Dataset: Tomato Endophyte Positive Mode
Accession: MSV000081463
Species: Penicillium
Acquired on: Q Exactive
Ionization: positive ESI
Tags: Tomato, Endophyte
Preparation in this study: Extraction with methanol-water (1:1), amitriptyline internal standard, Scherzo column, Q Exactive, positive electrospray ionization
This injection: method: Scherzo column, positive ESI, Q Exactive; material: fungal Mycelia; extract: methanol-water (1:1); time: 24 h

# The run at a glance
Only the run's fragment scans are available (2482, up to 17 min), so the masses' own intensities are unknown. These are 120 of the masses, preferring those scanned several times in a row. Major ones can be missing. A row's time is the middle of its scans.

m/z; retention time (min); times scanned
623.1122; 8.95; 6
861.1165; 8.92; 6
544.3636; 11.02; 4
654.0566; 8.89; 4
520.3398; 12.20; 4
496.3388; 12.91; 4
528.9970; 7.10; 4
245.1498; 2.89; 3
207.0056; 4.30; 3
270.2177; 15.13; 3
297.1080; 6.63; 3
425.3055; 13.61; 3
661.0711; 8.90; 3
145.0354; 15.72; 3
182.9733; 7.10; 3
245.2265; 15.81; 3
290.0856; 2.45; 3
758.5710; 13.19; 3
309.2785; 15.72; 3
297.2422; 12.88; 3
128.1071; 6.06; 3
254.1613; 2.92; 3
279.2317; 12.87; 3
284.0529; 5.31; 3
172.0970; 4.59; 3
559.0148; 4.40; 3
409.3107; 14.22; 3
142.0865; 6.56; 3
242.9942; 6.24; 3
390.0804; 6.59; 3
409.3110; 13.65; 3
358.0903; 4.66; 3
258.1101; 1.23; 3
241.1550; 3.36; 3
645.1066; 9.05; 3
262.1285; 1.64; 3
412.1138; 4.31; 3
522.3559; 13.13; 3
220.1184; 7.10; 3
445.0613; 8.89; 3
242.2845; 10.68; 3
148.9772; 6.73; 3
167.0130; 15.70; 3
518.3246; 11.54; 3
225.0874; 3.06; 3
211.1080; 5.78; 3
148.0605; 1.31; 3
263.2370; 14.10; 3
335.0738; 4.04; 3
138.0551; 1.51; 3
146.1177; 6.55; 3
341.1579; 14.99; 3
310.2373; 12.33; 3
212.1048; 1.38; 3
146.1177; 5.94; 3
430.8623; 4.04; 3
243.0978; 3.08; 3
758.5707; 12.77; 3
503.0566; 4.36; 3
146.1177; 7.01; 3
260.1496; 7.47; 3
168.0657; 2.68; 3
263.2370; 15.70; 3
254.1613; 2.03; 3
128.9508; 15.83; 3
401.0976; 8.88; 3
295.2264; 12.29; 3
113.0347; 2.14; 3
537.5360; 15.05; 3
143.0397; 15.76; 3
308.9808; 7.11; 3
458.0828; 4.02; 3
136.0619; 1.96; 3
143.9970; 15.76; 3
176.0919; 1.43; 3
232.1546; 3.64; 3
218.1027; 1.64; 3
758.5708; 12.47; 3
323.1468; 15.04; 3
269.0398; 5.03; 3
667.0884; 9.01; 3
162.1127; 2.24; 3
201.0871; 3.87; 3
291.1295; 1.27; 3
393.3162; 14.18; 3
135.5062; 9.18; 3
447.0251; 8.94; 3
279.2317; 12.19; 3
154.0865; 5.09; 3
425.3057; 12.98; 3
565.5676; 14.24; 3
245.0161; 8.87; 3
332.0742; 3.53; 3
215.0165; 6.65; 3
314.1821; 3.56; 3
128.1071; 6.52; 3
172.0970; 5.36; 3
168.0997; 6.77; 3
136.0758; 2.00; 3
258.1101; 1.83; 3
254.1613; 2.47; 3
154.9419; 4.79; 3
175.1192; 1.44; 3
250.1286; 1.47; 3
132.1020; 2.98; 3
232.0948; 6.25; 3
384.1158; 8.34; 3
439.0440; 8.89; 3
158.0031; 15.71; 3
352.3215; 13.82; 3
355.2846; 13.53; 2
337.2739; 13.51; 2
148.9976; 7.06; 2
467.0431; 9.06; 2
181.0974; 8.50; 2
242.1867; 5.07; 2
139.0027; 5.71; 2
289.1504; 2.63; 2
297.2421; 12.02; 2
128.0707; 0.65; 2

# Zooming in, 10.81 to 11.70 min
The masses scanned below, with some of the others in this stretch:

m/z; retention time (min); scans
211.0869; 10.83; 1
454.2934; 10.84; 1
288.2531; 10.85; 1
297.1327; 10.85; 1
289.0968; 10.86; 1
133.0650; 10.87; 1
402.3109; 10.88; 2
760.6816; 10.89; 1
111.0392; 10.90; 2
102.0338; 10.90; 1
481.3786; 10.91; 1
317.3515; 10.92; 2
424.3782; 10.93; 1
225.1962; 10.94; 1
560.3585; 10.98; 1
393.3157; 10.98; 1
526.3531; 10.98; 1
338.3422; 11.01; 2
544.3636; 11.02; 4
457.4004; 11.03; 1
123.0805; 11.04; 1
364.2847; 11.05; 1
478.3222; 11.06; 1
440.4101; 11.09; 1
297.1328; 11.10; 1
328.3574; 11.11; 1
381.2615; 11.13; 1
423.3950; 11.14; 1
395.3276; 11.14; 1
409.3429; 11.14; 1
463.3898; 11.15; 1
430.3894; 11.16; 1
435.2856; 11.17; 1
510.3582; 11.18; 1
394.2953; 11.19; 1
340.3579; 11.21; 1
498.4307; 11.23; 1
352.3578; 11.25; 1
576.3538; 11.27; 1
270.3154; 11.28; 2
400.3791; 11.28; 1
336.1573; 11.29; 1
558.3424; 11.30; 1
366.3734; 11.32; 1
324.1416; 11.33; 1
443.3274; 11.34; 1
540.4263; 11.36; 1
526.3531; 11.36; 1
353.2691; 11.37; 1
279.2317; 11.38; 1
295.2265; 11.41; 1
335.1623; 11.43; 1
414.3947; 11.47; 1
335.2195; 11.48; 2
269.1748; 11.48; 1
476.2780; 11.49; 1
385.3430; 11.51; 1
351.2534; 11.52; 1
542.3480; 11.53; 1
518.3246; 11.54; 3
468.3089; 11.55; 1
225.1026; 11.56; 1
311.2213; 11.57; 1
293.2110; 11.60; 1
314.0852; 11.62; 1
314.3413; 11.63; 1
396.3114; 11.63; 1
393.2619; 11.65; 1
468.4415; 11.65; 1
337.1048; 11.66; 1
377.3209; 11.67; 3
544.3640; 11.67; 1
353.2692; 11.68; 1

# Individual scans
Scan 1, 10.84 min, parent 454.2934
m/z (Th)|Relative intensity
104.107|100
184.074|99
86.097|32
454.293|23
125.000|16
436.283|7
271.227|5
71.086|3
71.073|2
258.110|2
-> Fragments are those of a lysophosphatidylcholine. Mass fits LPC 13:0, C21H44NO7P, as [M+H]+.
Peak formulas, by exact mass:
- 86.097 C5H12N+
- 104.107 C5H14NO+
- 125.000 C2H6O4P+
- 184.074 C5H15NO4P+
- 271.227 C16H31O3+
- 436.283 C21H43NO6P+ (loss of H2O)
- 454.293 precursor

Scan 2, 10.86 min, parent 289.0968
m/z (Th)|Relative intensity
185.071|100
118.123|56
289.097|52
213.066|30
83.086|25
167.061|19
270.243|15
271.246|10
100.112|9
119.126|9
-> Small ions: 118.123 C6H16NO+, 100.112 C6H14N+, 83.086 C6H11+. Tentative formulas, best first: C10H17N4O4S+ 0.38. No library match.

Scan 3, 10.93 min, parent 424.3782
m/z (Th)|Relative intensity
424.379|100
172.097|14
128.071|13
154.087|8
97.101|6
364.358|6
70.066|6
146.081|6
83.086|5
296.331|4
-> Composition C26H50NO3+; not identified further.
Peak formulas, by exact mass:
- 70.066 C4H8N+
- 83.086 C6H11+
- 97.101 C7H13+
- 128.071 C6H10NO2+
- 146.081 C6H12NO3+
- 154.087 C8H12NO2+
- 172.097 C8H14NO3+
- 296.331 C20H42N+
- 364.358 C24H46NO+ (loss of C2H4O2)
- 424.379 precursor

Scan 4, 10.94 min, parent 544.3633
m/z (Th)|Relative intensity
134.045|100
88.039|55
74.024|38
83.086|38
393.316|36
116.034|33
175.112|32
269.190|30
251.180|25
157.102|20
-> Composition C32H50NO6+; not identified further.
Peak formulas, by exact mass:
- 74.024 C2H4NO2+
- 83.086 C6H11+
- 88.039 C3H6NO2+
- 116.034 C4H6NO3+
- 134.045 C4H8NO4+
- 157.102 C12H13+
- 175.112 C12H15O+
- 251.180 C19H23+
- 269.190 C19H25O+
- 393.316 C28H41O+

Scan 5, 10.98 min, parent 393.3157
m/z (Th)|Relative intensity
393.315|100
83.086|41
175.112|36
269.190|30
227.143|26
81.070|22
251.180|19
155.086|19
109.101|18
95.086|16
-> Composition C28H41O+; not identified further. Likely class: Steroids and steroid derivatives.
Peak formulas, by exact mass:
- 81.070 C6H9+
- 83.086 C6H11+
- 95.086 C7H11+
- 109.101 C8H13+
- 155.086 C12H11+
- 175.112 C12H15O+
- 227.143 C16H19O+
- 251.180 C19H23+
- 269.190 C19H25O+
- 393.315 precursor

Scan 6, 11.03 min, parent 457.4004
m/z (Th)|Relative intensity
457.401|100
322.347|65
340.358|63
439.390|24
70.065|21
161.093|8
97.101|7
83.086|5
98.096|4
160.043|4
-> C26H53N2O4+; most likely C26H52N2O4 as [M+H]+. No structure assigned.
Peak formulas, by exact mass:
- 70.065 C4H8N+
- 83.086 C6H11+
- 97.101 C7H13+
- 98.096 C6H12N+
- 161.093 C6H13N2O3+
- 322.347 C22H44N+
- 340.358 C22H46NO+
- 439.390 C26H51N2O3+ (loss of H2O)
- 457.401 precursor

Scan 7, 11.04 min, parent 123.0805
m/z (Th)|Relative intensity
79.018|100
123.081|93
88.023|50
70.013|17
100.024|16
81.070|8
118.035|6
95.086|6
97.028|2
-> C8H11O+; most likely C8H10O as [M+H]+. No structure assigned.
Peak formulas, by exact mass:
- 79.018 C5H3O+ (loss of C3H8)
- 81.070 C6H9+ (loss of C2H2O)
- 95.086 C7H11+ (loss of CO)
- 123.081 precursor

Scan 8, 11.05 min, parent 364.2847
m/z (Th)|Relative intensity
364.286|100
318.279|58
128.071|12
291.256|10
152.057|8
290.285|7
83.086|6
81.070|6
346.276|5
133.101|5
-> Composition C22H38NO3+; not identified further.
Peak formulas, by exact mass:
- 81.070 C6H9+
- 83.086 C6H11+
- 128.071 C6H10NO2+
- 133.101 C10H13+
- 290.285 C20H36N+ (loss of C2H2O3)
- 291.256 C19H33NO+•
- 318.279 C21H36NO+ (loss of CH2O2)
- 346.276 C22H36NO2+ (loss of H2O)
- 364.286 precursor

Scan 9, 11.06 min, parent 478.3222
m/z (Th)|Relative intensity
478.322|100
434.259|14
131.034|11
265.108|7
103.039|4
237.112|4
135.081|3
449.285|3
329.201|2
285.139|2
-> C33H40N3+; most likely C33H39N3 as [M+H]+. No structure assigned.

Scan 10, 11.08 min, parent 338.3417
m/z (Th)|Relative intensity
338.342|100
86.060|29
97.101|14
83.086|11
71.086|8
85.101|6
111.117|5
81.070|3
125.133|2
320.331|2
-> C22H44NO+; most likely C22H43NO as [M+H]+. No structure assigned.
Peak formulas, by exact mass:
- 71.086 C5H11+
- 81.070 C6H9+
- 83.086 C6H11+
- 85.101 C6H13+
- 86.060 C4H8NO+
- 97.101 C7H13+
- 111.117 C8H15+
- 125.133 C9H17+
- 320.331 C22H42N+ (loss of H2O)
- 338.342 precursor

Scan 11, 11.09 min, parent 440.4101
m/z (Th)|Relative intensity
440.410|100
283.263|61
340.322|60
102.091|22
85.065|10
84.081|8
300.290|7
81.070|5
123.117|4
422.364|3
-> C27H54NO3+; most likely C27H53NO3 as [M+H]+. No structure assigned.
Possible structures for C27H53NO3 [M+H]+ (probability):
- CCCCCCCCCCCCCCCC(=O)OCCN1C(C)(C)CC(O)CC1(C)C (in silico) 0.20
- something else 0.80
Peak formulas, by exact mass:
- 81.070 C6H9+
- 84.081 C5H10N+
- 85.065 C5H9O+
- 102.091 C5H12NO+
- 123.117 C9H15+
- 283.263 C18H35O2+
- 300.290 C18H38NO2+
- 340.322 C21H42NO2+
- 440.410 precursor

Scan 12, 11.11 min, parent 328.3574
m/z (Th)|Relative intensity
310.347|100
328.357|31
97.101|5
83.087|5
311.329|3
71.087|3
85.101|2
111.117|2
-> C21H46NO+; most likely C21H45NO as [M+H]+. No structure assigned.
Peak formulas, by exact mass:
- 83.087 C6H11+
- 97.101 C7H13+
- 310.347 C21H44N+ (loss of H2O)
- 328.357 precursor

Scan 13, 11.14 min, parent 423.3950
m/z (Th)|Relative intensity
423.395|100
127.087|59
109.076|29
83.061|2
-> Tentative formulas, best first: C26H51N2O2+ 0.78. Under C26H51N2O2+: assigned product ions: 127.087 C6H11N2O+, 109.076 C6H9N2+. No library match.

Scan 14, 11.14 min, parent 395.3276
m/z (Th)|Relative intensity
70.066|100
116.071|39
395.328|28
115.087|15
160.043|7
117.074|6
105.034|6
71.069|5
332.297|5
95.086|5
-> C23H43N2O3+; most likely C23H42N2O3 as [M+H]+. No structure assigned. Likely class: Carboxylic acids and derivatives.
Peak formulas, by exact mass:
- 70.066 C4H8N+
- 95.086 C7H11+
- 105.034 C7H5O+
- 115.087 C5H11N2O+
- 116.071 C5H10NO2+
- 395.328 precursor

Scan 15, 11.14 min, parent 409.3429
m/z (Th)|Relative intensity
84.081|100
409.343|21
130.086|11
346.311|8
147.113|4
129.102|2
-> C24H45N2O3+; most likely C24H44N2O3 as [M+H]+. No structure assigned.
Peak formulas, by exact mass:
- 84.081 C5H10N+
- 130.086 C6H12NO2+
- 147.113 C6H15N2O2+
- 346.311 C23H40NO+ (loss of CH5NO2)
- 409.343 precursor

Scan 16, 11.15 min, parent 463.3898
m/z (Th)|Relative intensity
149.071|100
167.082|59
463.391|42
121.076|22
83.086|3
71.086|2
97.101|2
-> Best ion formula, uncertain: C28H51N2O3+.
Peak formulas, by exact mass:
- 121.076 C7H9N2+
- 149.071 C8H9N2O+
- 167.082 C8H11N2O2+
- 463.391 precursor

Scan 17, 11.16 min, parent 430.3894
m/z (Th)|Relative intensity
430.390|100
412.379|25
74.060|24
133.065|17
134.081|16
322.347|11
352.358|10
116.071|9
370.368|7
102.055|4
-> C25H52NO4+; most likely C25H51NO4 as [M+H]+. No structure assigned.
Peak formulas, by exact mass:
- 74.060 C3H8NO+
- 102.055 C4H8NO2+
- 116.071 C5H10NO2+
- 133.065 C9H9O+
- 134.081 C5H12NO3+
- 322.347 C22H44N+
- 352.358 C23H46NO+ (loss of C2H6O3)
- 370.368 C23H48NO2+ (loss of C2H4O2)
- 412.379 C25H50NO3+ (loss of H2O)
- 430.390 precursor

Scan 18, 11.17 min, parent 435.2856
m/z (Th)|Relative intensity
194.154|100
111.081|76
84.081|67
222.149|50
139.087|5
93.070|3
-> Best ion formula, uncertain: C24H39N2O5+.
Peak formulas, by exact mass:
- 84.081 C5H10N+
- 111.081 C7H11O+
- 139.087 C7H11N2O+
- 194.154 C12H20NO+
- 222.149 C13H20NO2+

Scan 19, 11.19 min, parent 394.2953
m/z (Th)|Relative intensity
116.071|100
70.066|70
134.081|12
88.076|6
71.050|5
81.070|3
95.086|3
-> Composition C23H40NO4+; not identified further.
Peak formulas, by exact mass:
- 70.066 C4H8N+
- 71.050 C4H7O+
- 88.076 C4H10NO+
- 116.071 C5H10NO2+
- 134.081 C5H12NO3+

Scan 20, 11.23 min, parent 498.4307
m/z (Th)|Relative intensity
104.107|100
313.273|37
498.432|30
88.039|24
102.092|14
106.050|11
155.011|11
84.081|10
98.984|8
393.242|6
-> Small ions: 106.050 C3H8NO3+, 104.107 C5H14NO+, 102.092 C5H12NO+, 88.039 C3H6NO2+, 84.081 C5H10N+. Possible markers: 104.107 (choline). No formula scored well. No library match.

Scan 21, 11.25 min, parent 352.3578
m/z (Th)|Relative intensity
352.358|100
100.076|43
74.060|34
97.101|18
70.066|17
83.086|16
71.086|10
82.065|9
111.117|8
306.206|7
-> C23H46NO+; most likely C23H45NO as [M+H]+. No structure assigned.
Peak formulas, by exact mass:
- 70.066 C4H8N+
- 71.086 C5H11+
- 74.060 C3H8NO+
- 82.065 C5H8N+
- 83.086 C6H11+
- 97.101 C7H13+
- 100.076 C5H10NO+
- 111.117 C8H15+
- 352.358 precursor

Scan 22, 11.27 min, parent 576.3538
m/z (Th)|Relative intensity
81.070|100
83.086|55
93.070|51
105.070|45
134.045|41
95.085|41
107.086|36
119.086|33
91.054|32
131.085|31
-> Composition C32H50NO8+; not identified further.
Peak formulas, by exact mass:
- 81.070 C6H9+
- 83.086 C6H11+
- 91.054 C7H7+
- 93.070 C7H9+
- 95.085 C7H11+
- 105.070 C8H9+
- 107.086 C8H11+
- 119.086 C9H11+
- 131.085 C10H11+
- 134.045 C4H8NO4+

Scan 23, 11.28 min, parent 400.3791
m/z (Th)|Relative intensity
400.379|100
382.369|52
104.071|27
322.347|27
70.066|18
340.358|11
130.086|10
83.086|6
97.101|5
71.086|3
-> C24H50NO3+; most likely C24H49NO3 as [M+H]+. No structure assigned.
Peak formulas, by exact mass:
- 70.066 C4H8N+
- 71.086 C5H11+
- 83.086 C6H11+
- 97.101 C7H13+
- 104.071 C4H10NO2+
- 130.086 C6H12NO2+
- 322.347 C22H44N+ (loss of C2H6O3)
- 340.358 C22H46NO+ (loss of C2H4O2)
- 382.369 C24H48NO2+ (loss of H2O)
- 400.379 precursor

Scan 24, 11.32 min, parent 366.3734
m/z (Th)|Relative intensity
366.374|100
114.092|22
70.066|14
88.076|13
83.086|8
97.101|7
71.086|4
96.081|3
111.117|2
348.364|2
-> C24H48NO+; most likely C24H47NO as [M+H]+. No structure assigned.
Peak formulas, by exact mass:
- 70.066 C4H8N+
- 71.086 C5H11+
- 83.086 C6H11+
- 88.076 C4H10NO+
- 96.081 C6H10N+
- 97.101 C7H13+
- 111.117 C8H15+
- 114.092 C6H12NO+
- 348.364 C24H46N+ (loss of H2O)
- 366.374 precursor

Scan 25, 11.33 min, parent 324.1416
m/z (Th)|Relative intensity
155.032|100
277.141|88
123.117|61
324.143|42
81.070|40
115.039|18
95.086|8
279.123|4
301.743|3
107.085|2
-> C14H23NNaO6+; most likely C14H23NO6 as [M+Na]+. No structure assigned. Likely class: Fatty Acyls.
Peak formulas, by exact mass:
- 81.070 C6H9+
- 95.086 C7H11+
- 115.039 C5H7O3+
- 123.117 C9H15+
- 155.032 C5H8NaO4+
- 324.143 precursor

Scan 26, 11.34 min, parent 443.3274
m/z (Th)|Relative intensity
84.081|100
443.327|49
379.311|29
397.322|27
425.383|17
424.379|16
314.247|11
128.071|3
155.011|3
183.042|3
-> C27H43N2O3+; most likely C27H42N2O3 as [M+H]+. No structure assigned.
Peak formulas, by exact mass:
- 84.081 C5H10N+
- 314.247 C21H32NO+
- 379.311 C26H39N2+ (loss of CH2O2 + H2O)
- 397.322 C26H41N2O+ (loss of CH2O2)
- 443.327 precursor

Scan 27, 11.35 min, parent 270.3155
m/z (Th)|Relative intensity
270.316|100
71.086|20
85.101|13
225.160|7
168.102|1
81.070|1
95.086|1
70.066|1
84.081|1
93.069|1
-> Composition C18H40N+; not identified further.
Peak formulas, by exact mass:
- 71.086 C5H11+
- 85.101 C6H13+
- 270.316 precursor

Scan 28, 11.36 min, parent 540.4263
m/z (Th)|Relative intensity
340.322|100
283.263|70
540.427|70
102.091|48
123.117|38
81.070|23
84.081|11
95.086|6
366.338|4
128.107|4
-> Composition C31H58NO6+; not identified further.
Peak formulas, by exact mass:
- 81.070 C6H9+
- 84.081 C5H10N+
- 95.086 C7H11+
- 102.091 C5H12NO+
- 123.117 C9H15+
- 283.263 C18H35O2+
- 340.322 C21H42NO2+
- 366.338 C23H44NO2+
- 540.427 precursor

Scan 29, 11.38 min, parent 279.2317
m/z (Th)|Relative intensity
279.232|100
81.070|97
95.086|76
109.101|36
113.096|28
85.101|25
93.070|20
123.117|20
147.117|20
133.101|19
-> Composition C18H31O2+; not identified further.
Peak formulas, by exact mass:
- 81.070 C6H9+
- 85.101 C6H13+
- 93.070 C7H9+
- 95.086 C7H11+
- 109.101 C8H13+
- 113.096 C7H13O+
- 123.117 C9H15+
- 133.101 C10H13+
- 147.117 C11H15+
- 279.232 precursor

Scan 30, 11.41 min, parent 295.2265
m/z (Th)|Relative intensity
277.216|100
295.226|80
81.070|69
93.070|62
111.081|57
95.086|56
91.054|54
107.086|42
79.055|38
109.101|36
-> Composition C18H31O3+; not identified further.
Peak formulas, by exact mass:
- 79.055 C6H7+
- 81.070 C6H9+
- 91.054 C7H7+
- 93.070 C7H9+
- 95.086 C7H11+
- 107.086 C8H11+
- 109.101 C8H13+
- 111.081 C7H11O+
- 277.216 C18H29O2+ (loss of H2O)
- 295.226 precursor

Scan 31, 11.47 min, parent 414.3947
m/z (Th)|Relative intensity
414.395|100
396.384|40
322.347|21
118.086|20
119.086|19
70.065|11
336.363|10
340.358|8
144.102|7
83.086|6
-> C25H52NO3+; most likely C25H51NO3 as [M+H]+. No structure assigned.
Peak formulas, by exact mass:
- 70.065 C4H8N+
- 83.086 C6H11+
- 118.086 C5H12NO2+
- 119.086 C9H11+
- 144.102 C7H14NO2+
- 322.347 C22H44N+ (loss of C3H8O3)
- 336.363 C23H46N+ (loss of C2H6O3)
- 340.358 C22H46NO+ (loss of C3H6O2)
- 396.384 C25H50NO2+ (loss of H2O)
- 414.395 precursor

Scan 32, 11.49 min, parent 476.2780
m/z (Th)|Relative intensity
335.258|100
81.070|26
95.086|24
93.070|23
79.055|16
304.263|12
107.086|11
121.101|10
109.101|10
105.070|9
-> Lipid: LPE 18:3 (C23H42NO7P, [M+H]+).
Peak formulas, by exact mass:
- 79.055 C6H7+
- 81.070 C6H9+
- 93.070 C7H9+
- 95.086 C7H11+
- 105.070 C8H9+
- 107.086 C8H11+
- 109.101 C8H13+
- 121.101 C9H13+
- 304.263 C20H34NO+
- 335.258 C21H35O3+

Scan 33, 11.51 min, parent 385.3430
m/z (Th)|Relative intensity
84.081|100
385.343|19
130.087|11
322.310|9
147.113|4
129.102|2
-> C22H45N2O3+; most likely C22H44N2O3 as [M+H]+. No structure assigned.
Possible structures for C22H44N2O3 [M+H]+ (probability):
- 2-amino-6-(hexadecanoylamino)hexanoic acid, CCCCCCCCCCCCCCCC(=O)NCCCCC(N)C(=O)O 0.18
- Lys-C16:0, CCCCCCCCCCCCCCCC(=O)NC(CCCCN)C(=O)O 0.12
- something else 0.70
Peak formulas, by exact mass:
- 84.081 C5H10N+
- 130.087 C6H12NO2+
- 147.113 C6H15N2O2+
- 322.310 C21H40NO+ (loss of CH5NO2)
- 385.343 precursor

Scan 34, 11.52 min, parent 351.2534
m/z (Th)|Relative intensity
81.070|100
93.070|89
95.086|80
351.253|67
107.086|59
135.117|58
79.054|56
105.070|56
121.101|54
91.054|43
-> C21H35O4+; most likely C21H34O4 as [M+H]+. No structure assigned.
Peak formulas, by exact mass:
- 79.054 C6H7+
- 81.070 C6H9+
- 91.054 C7H7+
- 93.070 C7H9+
- 95.086 C7H11+
- 105.070 C8H9+
- 107.086 C8H11+
- 121.101 C9H13+
- 135.117 C10H15+
- 351.253 precursor

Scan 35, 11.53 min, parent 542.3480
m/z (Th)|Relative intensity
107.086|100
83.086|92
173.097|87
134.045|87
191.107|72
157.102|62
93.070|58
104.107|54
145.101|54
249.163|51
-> Composition C32H48NO6+; not identified further.
Peak formulas, by exact mass:
- 83.086 C6H11+
- 93.070 C7H9+
- 104.107 C5H14NO+
- 107.086 C8H11+
- 134.045 C4H8NO4+
- 145.101 C11H13+
- 157.102 C12H13+
- 173.097 C12H13O+
- 191.107 C12H15O2+
- 249.163 C19H21+

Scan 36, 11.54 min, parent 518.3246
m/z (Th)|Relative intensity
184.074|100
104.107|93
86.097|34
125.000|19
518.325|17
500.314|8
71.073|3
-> lysophosphatidylcholine; LPC 18:3; C26H48NO7P; [M+H]+. The chain is known only by its carbons and double bonds.
Peak formulas, by exact mass:
- 86.097 C5H12N+
- 104.107 C5H14NO+
- 125.000 C2H6O4P+
- 184.074 C5H15NO4P+
- 500.314 C26H47NO6P+ (loss of H2O)
- 518.325 precursor

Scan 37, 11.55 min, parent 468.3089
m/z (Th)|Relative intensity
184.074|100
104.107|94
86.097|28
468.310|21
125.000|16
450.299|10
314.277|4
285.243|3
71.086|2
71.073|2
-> [M+H]+ of LPC 14:0, C22H46NO7P (rule-based lipid annotation).
Peak formulas, by exact mass:
- 86.097 C5H12N+
- 104.107 C5H14NO+
- 125.000 C2H6O4P+
- 184.074 C5H15NO4P+
- 450.299 C22H45NO6P+ (loss of H2O)
- 468.310 precursor

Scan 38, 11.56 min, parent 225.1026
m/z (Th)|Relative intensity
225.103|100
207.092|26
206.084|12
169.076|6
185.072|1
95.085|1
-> Composition C14H13N2O+; not identified further.
Peak formulas, by exact mass:
- 169.076 C11H9N2+ (loss of C3H4O)
- 206.084 C14H10N2+•
- 207.092 C14H11N2+ (loss of H2O)
- 225.103 precursor

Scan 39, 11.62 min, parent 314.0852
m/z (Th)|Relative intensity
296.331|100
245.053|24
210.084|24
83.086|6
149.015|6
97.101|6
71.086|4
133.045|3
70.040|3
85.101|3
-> Small ions: 97.101 C7H13+, 83.086 C6H11+. No formula scored well. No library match.

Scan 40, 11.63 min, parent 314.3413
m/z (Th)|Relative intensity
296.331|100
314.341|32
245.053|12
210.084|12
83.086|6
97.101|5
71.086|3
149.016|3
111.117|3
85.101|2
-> A weak lead: SPB 20:0;O, C20H43NO, [M+H]+.
Peak formulas, by exact mass:
- 83.086 C6H11+
- 97.101 C7H13+
- 296.331 C20H42N+ (loss of H2O)
- 314.341 precursor

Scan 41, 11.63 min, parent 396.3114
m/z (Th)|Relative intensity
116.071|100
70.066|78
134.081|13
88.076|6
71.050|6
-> Composition C23H42NO4+; not identified further. Likely class: Carboxylic acids and derivatives.
Peak formulas, by exact mass:
- 70.066 C4H8N+
- 71.050 C4H7O+
- 88.076 C4H10NO+
- 116.071 C5H10NO2+
- 134.081 C5H12NO3+

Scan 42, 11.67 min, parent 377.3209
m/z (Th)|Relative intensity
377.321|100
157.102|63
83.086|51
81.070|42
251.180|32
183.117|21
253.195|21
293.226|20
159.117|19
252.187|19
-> Composition C28H41+; not identified further.
Possible structures (probability):
- CC(C)C(C)C=CC(C)C1CCC2C3=CC=C4C=CCCC4(C)C3=CCC21C as [M+H]+ 0.10
- 1alpha-hydroxyvitamin D2, C=C1C(=CC=C2CCCC3(C)C2CCC3C(C)C=CC(C)C(C)C)CC(O)CC1O as [M+H-2H2O]+ 0.03
- something else 0.87
Peak formulas, by exact mass:
- 81.070 C6H9+
- 83.086 C6H11+
- 157.102 C12H13+
- 159.117 C12H15+
- 183.117 C14H15+
- 251.180 C19H23+
- 252.187 C19H24+•
- 253.195 C19H25+
- 293.226 C22H29+ (loss of C6H12)
- 377.321 precursor

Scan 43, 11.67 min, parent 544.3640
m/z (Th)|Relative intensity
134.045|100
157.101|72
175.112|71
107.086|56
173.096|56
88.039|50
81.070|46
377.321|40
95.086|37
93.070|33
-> C32H50NO6+; most likely C32H49NO6 as [M+H]+. No structure assigned.
Peak formulas, by exact mass:
- 81.070 C6H9+
- 88.039 C3H6NO2+
- 93.070 C7H9+
- 95.086 C7H11+
- 107.086 C8H11+
- 134.045 C4H8NO4+
- 157.101 C12H13+
- 173.096 C12H13O+
- 175.112 C12H15O+
- 377.321 C28H41+

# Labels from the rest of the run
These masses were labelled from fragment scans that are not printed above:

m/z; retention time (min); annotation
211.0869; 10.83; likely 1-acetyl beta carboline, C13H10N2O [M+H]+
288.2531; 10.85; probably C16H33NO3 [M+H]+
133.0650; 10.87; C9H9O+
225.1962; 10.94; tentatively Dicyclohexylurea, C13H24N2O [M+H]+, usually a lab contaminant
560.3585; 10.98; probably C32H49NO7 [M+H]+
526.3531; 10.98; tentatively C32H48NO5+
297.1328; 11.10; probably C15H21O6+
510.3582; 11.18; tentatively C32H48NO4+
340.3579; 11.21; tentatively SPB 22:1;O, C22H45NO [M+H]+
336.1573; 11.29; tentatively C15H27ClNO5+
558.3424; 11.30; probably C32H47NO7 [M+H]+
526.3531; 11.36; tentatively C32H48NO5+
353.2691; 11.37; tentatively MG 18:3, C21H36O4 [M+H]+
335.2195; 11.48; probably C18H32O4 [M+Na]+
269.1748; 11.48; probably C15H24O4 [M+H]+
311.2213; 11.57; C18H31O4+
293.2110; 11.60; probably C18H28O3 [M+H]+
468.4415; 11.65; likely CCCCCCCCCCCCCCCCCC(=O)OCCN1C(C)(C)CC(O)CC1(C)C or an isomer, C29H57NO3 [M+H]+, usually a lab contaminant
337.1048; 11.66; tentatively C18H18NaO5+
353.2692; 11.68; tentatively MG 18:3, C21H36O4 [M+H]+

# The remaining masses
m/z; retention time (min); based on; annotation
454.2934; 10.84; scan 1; LPC 13:0, C21H44NO7P [M+H]+
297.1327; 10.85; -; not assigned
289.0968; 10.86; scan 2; not assigned
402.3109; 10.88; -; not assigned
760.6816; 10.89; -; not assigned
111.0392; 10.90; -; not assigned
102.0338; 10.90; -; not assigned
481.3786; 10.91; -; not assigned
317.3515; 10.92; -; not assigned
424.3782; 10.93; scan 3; C26H50NO3+
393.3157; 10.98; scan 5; C28H41O+
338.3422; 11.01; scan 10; probably C22H43NO [M+H]+
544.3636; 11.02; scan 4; C32H50NO6+
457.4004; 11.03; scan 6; probably C26H52N2O4 [M+H]+
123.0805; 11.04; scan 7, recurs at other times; probably C8H10O [M+H]+ (perhaps background, or a peak's tail)
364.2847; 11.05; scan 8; C22H38NO3+
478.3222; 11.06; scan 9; probably C33H39N3 [M+H]+
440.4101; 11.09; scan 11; probably C27H53NO3 [M+H]+
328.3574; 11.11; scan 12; probably C21H45NO [M+H]+
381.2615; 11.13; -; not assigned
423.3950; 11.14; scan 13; not assigned
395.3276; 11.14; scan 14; probably C23H42N2O3 [M+H]+
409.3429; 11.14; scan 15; probably C24H44N2O3 [M+H]+
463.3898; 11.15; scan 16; tentatively C28H51N2O3+
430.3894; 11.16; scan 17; probably C25H51NO4 [M+H]+
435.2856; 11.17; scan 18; tentatively C24H39N2O5+
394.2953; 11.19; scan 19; C23H40NO4+
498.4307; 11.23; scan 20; not assigned
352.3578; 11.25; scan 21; probably C23H45NO [M+H]+
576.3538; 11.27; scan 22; C32H50NO8+
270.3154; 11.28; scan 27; C18H40N+
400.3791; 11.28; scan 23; probably C24H49NO3 [M+H]+
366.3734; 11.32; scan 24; probably C24H47NO [M+H]+
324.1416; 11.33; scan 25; probably C14H23NO6 [M+Na]+
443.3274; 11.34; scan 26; probably C27H42N2O3 [M+H]+
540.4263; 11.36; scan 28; C31H58NO6+
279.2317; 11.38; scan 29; C18H31O2+
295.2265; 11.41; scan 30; C18H31O3+
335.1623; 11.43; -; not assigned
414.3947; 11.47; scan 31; probably C25H51NO3 [M+H]+
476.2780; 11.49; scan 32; LPE 18:3, C23H42NO7P [M+H]+
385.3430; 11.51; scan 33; probably C22H44N2O3 [M+H]+
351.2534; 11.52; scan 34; probably C21H34O4 [M+H]+
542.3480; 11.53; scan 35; C32H48NO6+
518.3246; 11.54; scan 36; LPC 18:3, C26H48NO7P [M+H]+
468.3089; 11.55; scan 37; LPC 14:0, C22H46NO7P [M+H]+
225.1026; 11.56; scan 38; C14H13N2O+
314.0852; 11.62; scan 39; not assigned
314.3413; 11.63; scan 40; tentatively SPB 20:0;O, C20H43NO [M+H]+
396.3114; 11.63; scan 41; C23H42NO4+
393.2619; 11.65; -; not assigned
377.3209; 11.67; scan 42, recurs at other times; C28H41+ (perhaps background, or a peak's tail)
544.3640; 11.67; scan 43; probably C32H49NO6 [M+H]+